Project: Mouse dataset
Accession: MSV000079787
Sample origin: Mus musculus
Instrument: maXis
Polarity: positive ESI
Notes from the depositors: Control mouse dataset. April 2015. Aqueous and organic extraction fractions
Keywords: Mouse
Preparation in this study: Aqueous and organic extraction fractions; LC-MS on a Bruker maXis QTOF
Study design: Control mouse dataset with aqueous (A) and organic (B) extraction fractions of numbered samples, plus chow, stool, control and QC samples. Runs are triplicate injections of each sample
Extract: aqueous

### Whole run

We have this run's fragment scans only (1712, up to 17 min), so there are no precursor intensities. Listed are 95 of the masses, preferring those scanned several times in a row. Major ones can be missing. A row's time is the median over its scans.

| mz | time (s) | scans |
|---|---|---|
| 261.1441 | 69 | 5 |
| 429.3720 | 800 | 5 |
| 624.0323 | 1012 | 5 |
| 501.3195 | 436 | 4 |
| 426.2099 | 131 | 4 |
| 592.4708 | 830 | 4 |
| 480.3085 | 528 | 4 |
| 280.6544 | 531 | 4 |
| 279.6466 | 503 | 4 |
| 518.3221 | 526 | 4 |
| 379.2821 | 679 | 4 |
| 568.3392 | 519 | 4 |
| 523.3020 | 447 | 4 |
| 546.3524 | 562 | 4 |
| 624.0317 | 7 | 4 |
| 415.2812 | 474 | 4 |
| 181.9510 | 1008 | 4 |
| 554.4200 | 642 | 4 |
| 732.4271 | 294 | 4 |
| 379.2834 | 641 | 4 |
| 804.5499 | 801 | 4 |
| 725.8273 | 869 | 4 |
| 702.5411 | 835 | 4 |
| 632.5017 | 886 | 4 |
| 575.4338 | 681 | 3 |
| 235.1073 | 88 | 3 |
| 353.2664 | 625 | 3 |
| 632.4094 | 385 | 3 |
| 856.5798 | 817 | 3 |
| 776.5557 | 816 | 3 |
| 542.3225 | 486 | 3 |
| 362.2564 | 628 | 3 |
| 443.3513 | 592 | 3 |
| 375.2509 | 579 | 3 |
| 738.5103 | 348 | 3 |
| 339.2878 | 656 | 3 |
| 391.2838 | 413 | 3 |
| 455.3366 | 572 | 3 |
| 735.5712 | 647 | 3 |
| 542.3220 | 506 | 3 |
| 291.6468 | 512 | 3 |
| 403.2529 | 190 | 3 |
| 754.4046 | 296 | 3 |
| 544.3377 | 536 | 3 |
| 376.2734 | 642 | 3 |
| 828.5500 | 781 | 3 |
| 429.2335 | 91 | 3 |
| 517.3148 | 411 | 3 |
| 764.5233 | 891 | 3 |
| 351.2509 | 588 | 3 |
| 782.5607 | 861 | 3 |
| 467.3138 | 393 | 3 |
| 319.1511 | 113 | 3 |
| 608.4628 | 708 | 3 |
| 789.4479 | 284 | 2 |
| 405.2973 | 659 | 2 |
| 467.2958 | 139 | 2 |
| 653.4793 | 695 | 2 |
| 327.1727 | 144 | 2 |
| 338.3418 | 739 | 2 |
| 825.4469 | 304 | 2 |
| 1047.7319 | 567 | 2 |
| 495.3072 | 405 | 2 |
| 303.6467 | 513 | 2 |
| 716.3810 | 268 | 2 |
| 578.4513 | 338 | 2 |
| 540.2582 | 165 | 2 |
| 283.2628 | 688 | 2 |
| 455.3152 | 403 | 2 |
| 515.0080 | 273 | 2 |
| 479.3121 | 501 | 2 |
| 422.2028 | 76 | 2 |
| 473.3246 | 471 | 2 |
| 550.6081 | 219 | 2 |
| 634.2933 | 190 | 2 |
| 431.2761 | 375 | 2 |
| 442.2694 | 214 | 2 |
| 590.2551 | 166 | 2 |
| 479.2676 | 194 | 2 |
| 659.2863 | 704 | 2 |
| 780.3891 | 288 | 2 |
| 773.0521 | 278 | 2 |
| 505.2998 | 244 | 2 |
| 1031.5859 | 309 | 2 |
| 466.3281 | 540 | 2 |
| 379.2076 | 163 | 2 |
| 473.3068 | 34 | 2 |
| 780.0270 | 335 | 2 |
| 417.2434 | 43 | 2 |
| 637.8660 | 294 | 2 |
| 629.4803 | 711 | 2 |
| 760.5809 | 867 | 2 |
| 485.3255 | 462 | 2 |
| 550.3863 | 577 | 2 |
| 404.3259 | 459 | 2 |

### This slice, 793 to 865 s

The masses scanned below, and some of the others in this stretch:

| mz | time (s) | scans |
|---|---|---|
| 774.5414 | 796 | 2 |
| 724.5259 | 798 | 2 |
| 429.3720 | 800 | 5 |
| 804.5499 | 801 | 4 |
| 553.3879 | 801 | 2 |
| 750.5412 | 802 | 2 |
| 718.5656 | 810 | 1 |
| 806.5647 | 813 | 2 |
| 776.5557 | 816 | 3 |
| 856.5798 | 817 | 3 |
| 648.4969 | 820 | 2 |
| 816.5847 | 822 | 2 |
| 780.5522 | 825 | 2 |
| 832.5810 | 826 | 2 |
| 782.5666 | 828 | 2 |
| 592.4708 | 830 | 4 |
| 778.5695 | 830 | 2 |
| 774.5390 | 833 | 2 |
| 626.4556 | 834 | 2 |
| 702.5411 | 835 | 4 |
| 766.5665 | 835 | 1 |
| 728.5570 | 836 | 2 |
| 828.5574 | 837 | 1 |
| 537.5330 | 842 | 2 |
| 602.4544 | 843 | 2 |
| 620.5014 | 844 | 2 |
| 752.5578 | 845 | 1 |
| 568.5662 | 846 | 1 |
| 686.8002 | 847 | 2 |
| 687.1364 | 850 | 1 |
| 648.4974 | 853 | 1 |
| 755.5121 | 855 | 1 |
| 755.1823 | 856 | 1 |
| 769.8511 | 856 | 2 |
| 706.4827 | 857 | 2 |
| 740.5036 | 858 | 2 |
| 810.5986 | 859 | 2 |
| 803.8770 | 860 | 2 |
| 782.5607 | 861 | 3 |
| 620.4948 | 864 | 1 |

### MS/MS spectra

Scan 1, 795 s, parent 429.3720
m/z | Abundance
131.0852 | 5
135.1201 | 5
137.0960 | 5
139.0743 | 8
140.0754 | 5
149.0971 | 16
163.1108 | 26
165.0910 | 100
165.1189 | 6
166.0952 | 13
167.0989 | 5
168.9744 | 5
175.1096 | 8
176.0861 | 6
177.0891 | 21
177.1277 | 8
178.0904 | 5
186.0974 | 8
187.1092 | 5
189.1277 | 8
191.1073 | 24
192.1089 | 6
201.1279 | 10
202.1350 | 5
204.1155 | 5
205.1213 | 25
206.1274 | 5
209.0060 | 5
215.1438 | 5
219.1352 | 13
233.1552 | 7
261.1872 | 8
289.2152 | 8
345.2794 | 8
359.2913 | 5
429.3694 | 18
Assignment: The ion is C29H49O2+. A better scan would help confirm this. Confidence 0.92.
Fragment ions: 131.0852 = C10H11+; 137.0960 = C9H13O+; 139.0743 = C8H11O2+; 149.0971 = C10H13O+; 163.1108 = C11H15O+; 165.0910 = C10H13O2+; 177.1277 = C12H17O+; 189.1277 = C13H17O+; 191.1073 = C12H15O2+; 201.1279 = C14H17O+; 205.1213 = C13H17O2+; 215.1438 = C15H19O+; 289.2152 = C19H29O2+; 345.2794 = C23H37O2+; 429.3694 = C29H49O2+ precursor

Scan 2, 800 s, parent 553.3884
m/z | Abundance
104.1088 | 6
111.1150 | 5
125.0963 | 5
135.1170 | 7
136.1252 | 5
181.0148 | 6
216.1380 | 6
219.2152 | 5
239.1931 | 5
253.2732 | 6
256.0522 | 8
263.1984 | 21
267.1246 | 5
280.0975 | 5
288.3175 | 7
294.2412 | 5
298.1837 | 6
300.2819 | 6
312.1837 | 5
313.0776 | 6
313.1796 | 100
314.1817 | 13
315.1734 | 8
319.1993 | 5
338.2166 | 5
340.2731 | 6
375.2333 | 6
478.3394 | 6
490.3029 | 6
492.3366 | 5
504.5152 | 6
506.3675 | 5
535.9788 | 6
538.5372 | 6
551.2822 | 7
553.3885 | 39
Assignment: Ion formula probably C30H58NaO5S+. A better scan would help confirm this. Confidence 0.69.
Possible structures for C30H58O5S [M+Na]+ (probability): Didodecyl 3,3'-sulphinylbispropionate, CCCCCCCCCCCCOC(=O)CC[S+]([O-])CCC(=O)OCCCCCCCCCCCC (0.24); not listed (0.76)
Fragment ions: 125.0963 = C8H13O+; 135.1170 = C10H15+; 267.1246 = C11H23O5S+; 313.1796 = C15H30NaO3S+; 553.3885 = C30H58NaO5S+ precursor

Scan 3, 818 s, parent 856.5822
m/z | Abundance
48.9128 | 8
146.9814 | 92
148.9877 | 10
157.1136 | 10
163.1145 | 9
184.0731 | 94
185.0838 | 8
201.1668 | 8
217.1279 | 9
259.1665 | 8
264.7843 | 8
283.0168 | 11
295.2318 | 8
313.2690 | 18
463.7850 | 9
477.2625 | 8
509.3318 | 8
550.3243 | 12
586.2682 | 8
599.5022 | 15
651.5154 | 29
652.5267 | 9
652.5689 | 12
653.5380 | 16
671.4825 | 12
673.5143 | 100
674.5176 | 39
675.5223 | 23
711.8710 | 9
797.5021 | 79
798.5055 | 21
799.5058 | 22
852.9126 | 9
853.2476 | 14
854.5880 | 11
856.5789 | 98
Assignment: Ion formula probably C48H84NNaO8P+. Confidence 0.74. Class: Glycerophospholipids.
Fragment ions: 146.9814 = C2H5NaO4P+; 259.1665 = C15H24NaO2+; 550.3243 = C28H50NNaO6P+; 652.5689 = C43H74NO3+; 856.5789 = C48H84NNaO8P+ precursor

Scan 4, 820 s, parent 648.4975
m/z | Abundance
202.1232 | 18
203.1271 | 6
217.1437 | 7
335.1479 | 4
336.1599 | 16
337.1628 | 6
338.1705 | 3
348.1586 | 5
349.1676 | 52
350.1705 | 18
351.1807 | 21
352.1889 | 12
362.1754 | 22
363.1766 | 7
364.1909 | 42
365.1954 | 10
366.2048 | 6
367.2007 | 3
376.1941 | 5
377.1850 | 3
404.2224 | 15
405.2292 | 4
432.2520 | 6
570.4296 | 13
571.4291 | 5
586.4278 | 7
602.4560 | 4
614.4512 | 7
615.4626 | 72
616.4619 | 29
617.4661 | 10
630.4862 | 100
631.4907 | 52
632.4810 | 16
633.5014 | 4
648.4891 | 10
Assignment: Ion formula probably C42H66NO4+. Confidence 0.57.
Fragment ions: 202.1232 = C13H16NO+; 217.1437 = C11H21O4+; 336.1599 = C21H22NO3+; 348.1586 = C22H22NO3+; 349.1676 = C22H23NO3+•; 351.1807 = C22H25NO3+•; 352.1889 = C22H26NO3+; 364.1909 = C23H26NO3+; 366.2048 = C23H28NO3+; 570.4296 = C39H56NO2+; 586.4278 = C39H56NO3+; 615.4626 = C41H61NO3+•; 630.4862 = C42H64NO3+; 631.4907 = C42H65NO3+•; 632.4810 = C42H64O4+•

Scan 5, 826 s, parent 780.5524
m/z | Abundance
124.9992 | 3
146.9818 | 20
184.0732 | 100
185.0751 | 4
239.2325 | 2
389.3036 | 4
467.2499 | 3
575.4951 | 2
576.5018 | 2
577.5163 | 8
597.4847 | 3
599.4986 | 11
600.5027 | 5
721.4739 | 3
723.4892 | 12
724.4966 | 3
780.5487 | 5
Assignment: Ion formula probably C42H80NNaO8P+. Confidence 0.62.
Fragment ions: 146.9818 = C2H5NaO4P+; 723.4892 = C39H73NaO8P+; 780.5487 = C42H80NNaO8P+ precursor

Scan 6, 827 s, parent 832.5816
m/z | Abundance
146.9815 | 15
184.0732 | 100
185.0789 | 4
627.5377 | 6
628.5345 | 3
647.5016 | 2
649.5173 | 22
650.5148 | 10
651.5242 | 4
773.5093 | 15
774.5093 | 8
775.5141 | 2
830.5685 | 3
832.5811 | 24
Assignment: Ion formula probably C46H84NNaO8P+. Confidence 0.61. Class: Glycerophospholipids.
Fragment ions: 146.9815 = C2H5NaO4P+; 773.5093 = C43H75NaO8P+; 774.5093 = C42H74NNaO8P+; 832.5811 = C46H84NNaO8P+ precursor

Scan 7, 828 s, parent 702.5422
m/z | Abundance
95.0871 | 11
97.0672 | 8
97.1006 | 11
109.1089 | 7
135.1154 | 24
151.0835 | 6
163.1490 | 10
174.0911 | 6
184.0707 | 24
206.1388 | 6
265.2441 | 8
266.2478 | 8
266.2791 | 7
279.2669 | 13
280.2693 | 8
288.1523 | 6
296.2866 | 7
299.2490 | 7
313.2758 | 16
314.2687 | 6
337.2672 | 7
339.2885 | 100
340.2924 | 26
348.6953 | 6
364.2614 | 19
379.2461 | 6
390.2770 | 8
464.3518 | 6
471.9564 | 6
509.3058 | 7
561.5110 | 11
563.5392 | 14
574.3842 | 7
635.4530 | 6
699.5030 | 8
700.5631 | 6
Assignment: Ion C39H77NO7P+, likely [M+H]+ of C39H76NO7P; structure open. Confidence 0.99.
Fragment ions: 97.1006 = C7H13+; 163.1490 = C12H19+; 174.0911 = C11H12NO+; 206.1388 = C9H20NO4+; 266.2478 = C17H32NO+; 279.2669 = C19H35O+; 314.2687 = C18H36NO3+; 339.2885 = C21H39O3+; 390.2770 = C20H41NO4P+; 464.3518 = C24H51NO5P+; 563.5392 = C37H71O3+; 574.3842 = C30H57NO7P+

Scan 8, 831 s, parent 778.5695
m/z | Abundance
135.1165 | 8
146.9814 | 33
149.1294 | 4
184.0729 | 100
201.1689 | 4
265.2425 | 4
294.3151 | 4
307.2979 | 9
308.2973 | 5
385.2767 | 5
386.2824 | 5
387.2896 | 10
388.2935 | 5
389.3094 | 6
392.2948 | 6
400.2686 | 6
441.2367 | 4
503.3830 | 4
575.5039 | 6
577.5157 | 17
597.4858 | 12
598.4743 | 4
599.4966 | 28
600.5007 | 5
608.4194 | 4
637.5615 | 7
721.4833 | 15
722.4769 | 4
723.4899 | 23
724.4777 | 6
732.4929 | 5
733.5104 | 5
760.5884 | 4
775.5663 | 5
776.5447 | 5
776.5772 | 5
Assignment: Ion formula probably C45H81NO7P+. Confidence 0.85. Class: Glycerophospholipids. A better scan would help confirm this.
Fragment ions: 135.1165 = C10H15+; 184.0729 = C5H15NO4P+; 294.3151 = C20H40N+; 307.2979 = C21H39O+; 387.2896 = C25H39O3+; 441.2367 = C23H38O6P+; 575.5039 = C37H67O4+; 577.5157 = C37H69O4+

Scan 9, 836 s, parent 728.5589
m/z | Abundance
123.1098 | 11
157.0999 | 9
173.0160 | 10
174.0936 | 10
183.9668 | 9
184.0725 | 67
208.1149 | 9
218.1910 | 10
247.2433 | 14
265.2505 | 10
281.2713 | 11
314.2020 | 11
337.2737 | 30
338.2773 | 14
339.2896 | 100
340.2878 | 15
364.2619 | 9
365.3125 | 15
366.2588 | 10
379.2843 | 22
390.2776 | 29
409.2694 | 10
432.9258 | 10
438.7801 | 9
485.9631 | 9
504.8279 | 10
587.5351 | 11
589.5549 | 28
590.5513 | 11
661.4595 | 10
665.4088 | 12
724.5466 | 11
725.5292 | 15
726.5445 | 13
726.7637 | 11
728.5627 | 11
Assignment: Ion formula probably C41H79NO7P+. Confidence 0.76.
Fragment ions: 157.0999 = C12H13+; 184.0725 = C5H15NO4P+; 218.1910 = C15H24N+; 247.2433 = C18H31+; 265.2505 = C18H33O+; 337.2737 = C21H37O3+; 339.2896 = C21H39O3+; 379.2843 = C23H39O4+; 409.2694 = C20H42O6P+; 589.5549 = C39H73O3+; 590.5513 = C38H72NO3+; 728.5627 = C41H79NO7P+ precursor

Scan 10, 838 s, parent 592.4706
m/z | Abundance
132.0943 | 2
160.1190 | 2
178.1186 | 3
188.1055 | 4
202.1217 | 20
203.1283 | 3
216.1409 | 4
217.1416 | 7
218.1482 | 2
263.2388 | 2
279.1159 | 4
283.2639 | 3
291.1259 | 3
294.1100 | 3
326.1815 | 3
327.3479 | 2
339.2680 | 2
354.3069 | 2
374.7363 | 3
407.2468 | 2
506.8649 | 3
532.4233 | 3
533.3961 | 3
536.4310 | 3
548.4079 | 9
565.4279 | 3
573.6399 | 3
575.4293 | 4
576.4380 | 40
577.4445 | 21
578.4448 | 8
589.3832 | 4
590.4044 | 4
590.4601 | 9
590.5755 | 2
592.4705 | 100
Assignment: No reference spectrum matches. Ranked ion formulas (unconfirmed): C39H62NO3+ 0.39.

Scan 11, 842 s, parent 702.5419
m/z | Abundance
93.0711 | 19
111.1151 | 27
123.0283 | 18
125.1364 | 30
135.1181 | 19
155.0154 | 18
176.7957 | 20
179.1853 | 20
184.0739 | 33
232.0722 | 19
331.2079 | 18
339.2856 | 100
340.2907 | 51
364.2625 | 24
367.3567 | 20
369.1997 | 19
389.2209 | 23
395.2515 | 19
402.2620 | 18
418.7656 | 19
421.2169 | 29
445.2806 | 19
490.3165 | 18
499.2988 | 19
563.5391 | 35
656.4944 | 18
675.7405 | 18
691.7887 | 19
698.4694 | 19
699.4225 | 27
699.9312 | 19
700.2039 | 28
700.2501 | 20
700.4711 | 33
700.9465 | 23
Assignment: Ion formula probably C39H77NO7P+.

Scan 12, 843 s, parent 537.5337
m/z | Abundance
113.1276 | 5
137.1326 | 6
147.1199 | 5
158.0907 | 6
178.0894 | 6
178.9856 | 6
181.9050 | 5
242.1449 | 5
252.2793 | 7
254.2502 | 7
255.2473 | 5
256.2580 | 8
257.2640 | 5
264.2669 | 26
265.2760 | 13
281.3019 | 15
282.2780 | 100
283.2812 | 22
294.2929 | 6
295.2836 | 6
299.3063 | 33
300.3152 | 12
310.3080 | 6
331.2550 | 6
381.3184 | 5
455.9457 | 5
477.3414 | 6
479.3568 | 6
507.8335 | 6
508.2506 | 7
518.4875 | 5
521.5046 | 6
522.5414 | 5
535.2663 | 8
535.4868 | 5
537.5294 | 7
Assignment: Ion formula probably C34H69N2O2+. Confidence 0.59.
Possible structures for C34H68N2O2 [M+H]+ (probability): N-[2-(hexadecanoylamino)ethyl]hexadecanamide, CCCCCCCCCCCCCCCC(=O)NCCNC(=O)CCCCCCCCCCCCCCC (0.40); not listed (0.60)
Fragment ions: 137.1326 = C10H17+; 264.2669 = C18H34N+; 282.2780 = C18H36NO+; 299.3063 = C18H39N2O+; 310.3080 = C20H40NO+; 521.5046 = C33H65N2O2+; 537.5294 = C34H69N2O2+ precursor

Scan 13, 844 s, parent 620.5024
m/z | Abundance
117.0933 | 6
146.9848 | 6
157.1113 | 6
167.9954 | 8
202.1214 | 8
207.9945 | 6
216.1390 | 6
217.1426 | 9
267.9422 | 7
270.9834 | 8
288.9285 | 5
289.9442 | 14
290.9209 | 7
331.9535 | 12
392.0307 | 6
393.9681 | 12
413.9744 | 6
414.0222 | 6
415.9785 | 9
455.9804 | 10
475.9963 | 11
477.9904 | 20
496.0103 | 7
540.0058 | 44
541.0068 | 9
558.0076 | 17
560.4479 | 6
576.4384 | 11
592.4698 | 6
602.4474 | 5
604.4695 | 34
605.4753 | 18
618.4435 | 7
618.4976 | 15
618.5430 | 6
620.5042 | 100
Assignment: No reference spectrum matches. No formula scored well. Precursor loses C2H4 to 592.4698.

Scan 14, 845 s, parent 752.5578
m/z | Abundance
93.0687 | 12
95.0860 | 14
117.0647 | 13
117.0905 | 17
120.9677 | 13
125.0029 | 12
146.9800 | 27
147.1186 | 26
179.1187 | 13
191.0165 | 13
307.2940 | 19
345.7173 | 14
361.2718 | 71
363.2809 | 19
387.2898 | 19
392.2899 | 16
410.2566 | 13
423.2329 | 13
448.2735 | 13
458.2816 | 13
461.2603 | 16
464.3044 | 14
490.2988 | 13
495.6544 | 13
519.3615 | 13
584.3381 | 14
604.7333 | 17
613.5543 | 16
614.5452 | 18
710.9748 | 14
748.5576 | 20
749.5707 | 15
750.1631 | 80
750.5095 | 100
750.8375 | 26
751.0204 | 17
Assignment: Ion formula probably C43H79NO7P+.

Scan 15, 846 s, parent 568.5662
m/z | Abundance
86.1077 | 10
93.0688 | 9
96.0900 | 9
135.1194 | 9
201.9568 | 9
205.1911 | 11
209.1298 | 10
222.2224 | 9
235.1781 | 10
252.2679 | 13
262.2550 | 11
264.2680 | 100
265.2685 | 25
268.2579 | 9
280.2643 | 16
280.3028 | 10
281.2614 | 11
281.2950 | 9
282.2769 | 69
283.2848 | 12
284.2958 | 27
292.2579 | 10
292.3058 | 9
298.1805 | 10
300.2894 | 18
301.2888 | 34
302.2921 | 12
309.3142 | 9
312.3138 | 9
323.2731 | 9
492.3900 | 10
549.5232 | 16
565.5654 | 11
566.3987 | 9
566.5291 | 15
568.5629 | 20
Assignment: Ion formula probably C36H74NO3+. Confidence 0.84. Class: Sphingolipids.
Fragment ions: 93.0688 = C7H9+; 222.2224 = C15H28N+; 252.2679 = C17H34N+; 264.2680 = C18H34N+; 280.2643 = C18H34NO+; 282.2769 = C18H36NO+; 284.2958 = C18H38NO+; 300.2894 = C18H38NO2+; 301.2888 = C22H37+; 309.3142 = C21H41O+; 568.5629 = C36H74NO3+ precursor

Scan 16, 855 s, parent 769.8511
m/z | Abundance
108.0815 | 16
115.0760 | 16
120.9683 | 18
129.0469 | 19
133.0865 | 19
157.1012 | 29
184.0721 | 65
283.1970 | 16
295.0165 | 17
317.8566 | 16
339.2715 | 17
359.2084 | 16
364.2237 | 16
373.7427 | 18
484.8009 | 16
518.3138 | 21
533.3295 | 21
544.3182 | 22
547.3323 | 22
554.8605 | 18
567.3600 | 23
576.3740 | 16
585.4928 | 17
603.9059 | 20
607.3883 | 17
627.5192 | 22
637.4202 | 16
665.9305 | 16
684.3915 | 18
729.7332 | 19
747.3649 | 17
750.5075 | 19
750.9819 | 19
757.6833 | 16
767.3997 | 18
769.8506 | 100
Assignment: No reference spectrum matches. No formula scored well. Fragments with one fitting formula: 157.1012 C12H13+, 133.0865 C6H13O3+, 115.0760 C6H11O2+, 108.0815 C7H10N+.

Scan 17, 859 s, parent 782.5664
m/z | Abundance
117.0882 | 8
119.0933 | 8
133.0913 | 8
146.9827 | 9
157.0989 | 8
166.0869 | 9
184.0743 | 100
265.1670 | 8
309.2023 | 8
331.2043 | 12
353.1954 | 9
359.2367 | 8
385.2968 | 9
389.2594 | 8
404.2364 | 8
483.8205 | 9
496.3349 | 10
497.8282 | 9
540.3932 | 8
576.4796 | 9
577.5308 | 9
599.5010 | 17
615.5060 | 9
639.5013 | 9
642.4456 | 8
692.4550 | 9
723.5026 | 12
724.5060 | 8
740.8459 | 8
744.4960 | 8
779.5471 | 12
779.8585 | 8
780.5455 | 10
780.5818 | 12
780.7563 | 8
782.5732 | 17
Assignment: Probably PC 36:4, C44H80NO8P, as [M+H]+. Confidence 0.76.
Fragment ions: 166.0869 = C9H12NO2+; 599.5010 = C39H67O4+; 639.5013 = C41H67O5+; 642.4456 = C35H65NO7P+; 782.5732 = C44H81NO8P+ precursor

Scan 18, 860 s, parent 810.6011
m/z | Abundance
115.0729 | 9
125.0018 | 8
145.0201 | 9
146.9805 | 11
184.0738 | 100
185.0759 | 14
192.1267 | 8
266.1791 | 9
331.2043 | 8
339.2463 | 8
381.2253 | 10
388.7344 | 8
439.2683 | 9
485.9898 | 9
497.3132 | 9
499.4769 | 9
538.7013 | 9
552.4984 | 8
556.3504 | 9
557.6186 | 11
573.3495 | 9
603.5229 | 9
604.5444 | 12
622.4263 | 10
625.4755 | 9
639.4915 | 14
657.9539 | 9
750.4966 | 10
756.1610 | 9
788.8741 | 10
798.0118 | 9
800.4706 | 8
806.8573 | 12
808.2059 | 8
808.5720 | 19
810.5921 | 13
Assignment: Ion C46H85NO8P+, likely [M+H]+ of C46H84NO8P; structure open. Confidence 0.85.
Fragment ions: 184.0738 = C5H15NO4P+; 552.4984 = C34H66NO4+; 604.5444 = C35H75NO4P+; 625.4755 = C33H70O8P+; 639.4915 = C34H72O8P+; 810.5921 = C46H85NO8P+ precursor

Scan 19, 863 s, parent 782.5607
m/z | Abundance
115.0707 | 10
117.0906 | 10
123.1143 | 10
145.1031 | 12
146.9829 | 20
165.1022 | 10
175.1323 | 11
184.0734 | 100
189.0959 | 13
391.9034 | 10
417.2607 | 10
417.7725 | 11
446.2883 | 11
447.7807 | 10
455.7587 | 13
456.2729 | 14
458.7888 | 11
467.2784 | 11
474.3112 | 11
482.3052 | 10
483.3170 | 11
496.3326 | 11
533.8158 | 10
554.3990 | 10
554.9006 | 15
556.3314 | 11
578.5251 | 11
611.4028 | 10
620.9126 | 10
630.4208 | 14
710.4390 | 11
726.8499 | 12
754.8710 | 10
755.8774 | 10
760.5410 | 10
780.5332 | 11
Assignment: Ion formula probably C42H82NNaO8P+. A better scan would help confirm this. Confidence 0.62.
Fragment ions: 117.0906 = C6H13O2+; 146.9829 = C4H4O4P+; 175.1323 = C9H19O3+; 456.2729 = C20H43NO8P+; 467.2784 = C22H44O8P+; 611.4028 = C32H61NaO7P+

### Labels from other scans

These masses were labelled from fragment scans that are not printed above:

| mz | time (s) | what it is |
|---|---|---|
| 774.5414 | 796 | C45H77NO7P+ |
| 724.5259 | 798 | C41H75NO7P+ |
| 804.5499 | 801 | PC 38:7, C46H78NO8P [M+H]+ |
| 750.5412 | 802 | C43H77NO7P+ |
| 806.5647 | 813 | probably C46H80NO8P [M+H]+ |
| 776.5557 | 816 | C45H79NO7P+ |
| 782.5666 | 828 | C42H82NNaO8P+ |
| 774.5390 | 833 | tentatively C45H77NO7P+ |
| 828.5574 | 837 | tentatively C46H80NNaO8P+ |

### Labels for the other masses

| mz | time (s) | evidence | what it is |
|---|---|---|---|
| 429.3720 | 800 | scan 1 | probably C29H49O2+ |
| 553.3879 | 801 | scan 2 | tentatively C30H58NaO5S+ |
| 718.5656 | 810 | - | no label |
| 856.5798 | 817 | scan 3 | tentatively C48H84NNaO8P+ |
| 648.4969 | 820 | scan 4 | tentatively C42H66NO4+ |
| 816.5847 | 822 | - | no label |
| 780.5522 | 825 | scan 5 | tentatively C42H80NNaO8P+ |
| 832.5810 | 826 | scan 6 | tentatively C46H84NNaO8P+ |
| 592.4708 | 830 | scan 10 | no label |
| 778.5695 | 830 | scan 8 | tentatively C45H81NO7P+ |
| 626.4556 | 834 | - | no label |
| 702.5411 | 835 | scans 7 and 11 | probably C39H76NO7P [M+H]+ |
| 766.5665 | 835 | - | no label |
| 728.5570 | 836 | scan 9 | tentatively C41H79NO7P+ |
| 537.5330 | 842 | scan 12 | tentatively C34H69N2O2+ |
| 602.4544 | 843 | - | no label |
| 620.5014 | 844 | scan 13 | no label |
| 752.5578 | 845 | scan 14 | tentatively C43H79NO7P+ |
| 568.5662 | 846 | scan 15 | tentatively C36H74NO3+ |
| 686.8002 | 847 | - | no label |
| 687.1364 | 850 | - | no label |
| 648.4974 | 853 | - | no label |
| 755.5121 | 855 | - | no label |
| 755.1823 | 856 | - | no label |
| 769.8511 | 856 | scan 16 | no label |
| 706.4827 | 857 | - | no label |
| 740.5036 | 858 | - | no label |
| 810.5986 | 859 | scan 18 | probably C46H84NO8P [M+H]+ |
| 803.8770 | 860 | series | probably a PEG-type polymer or detergent, in a series 44.026 Da apart in neutral mass |
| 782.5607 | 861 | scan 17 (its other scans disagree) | likely PC 36:4, C44H80NO8P [M+H]+ |
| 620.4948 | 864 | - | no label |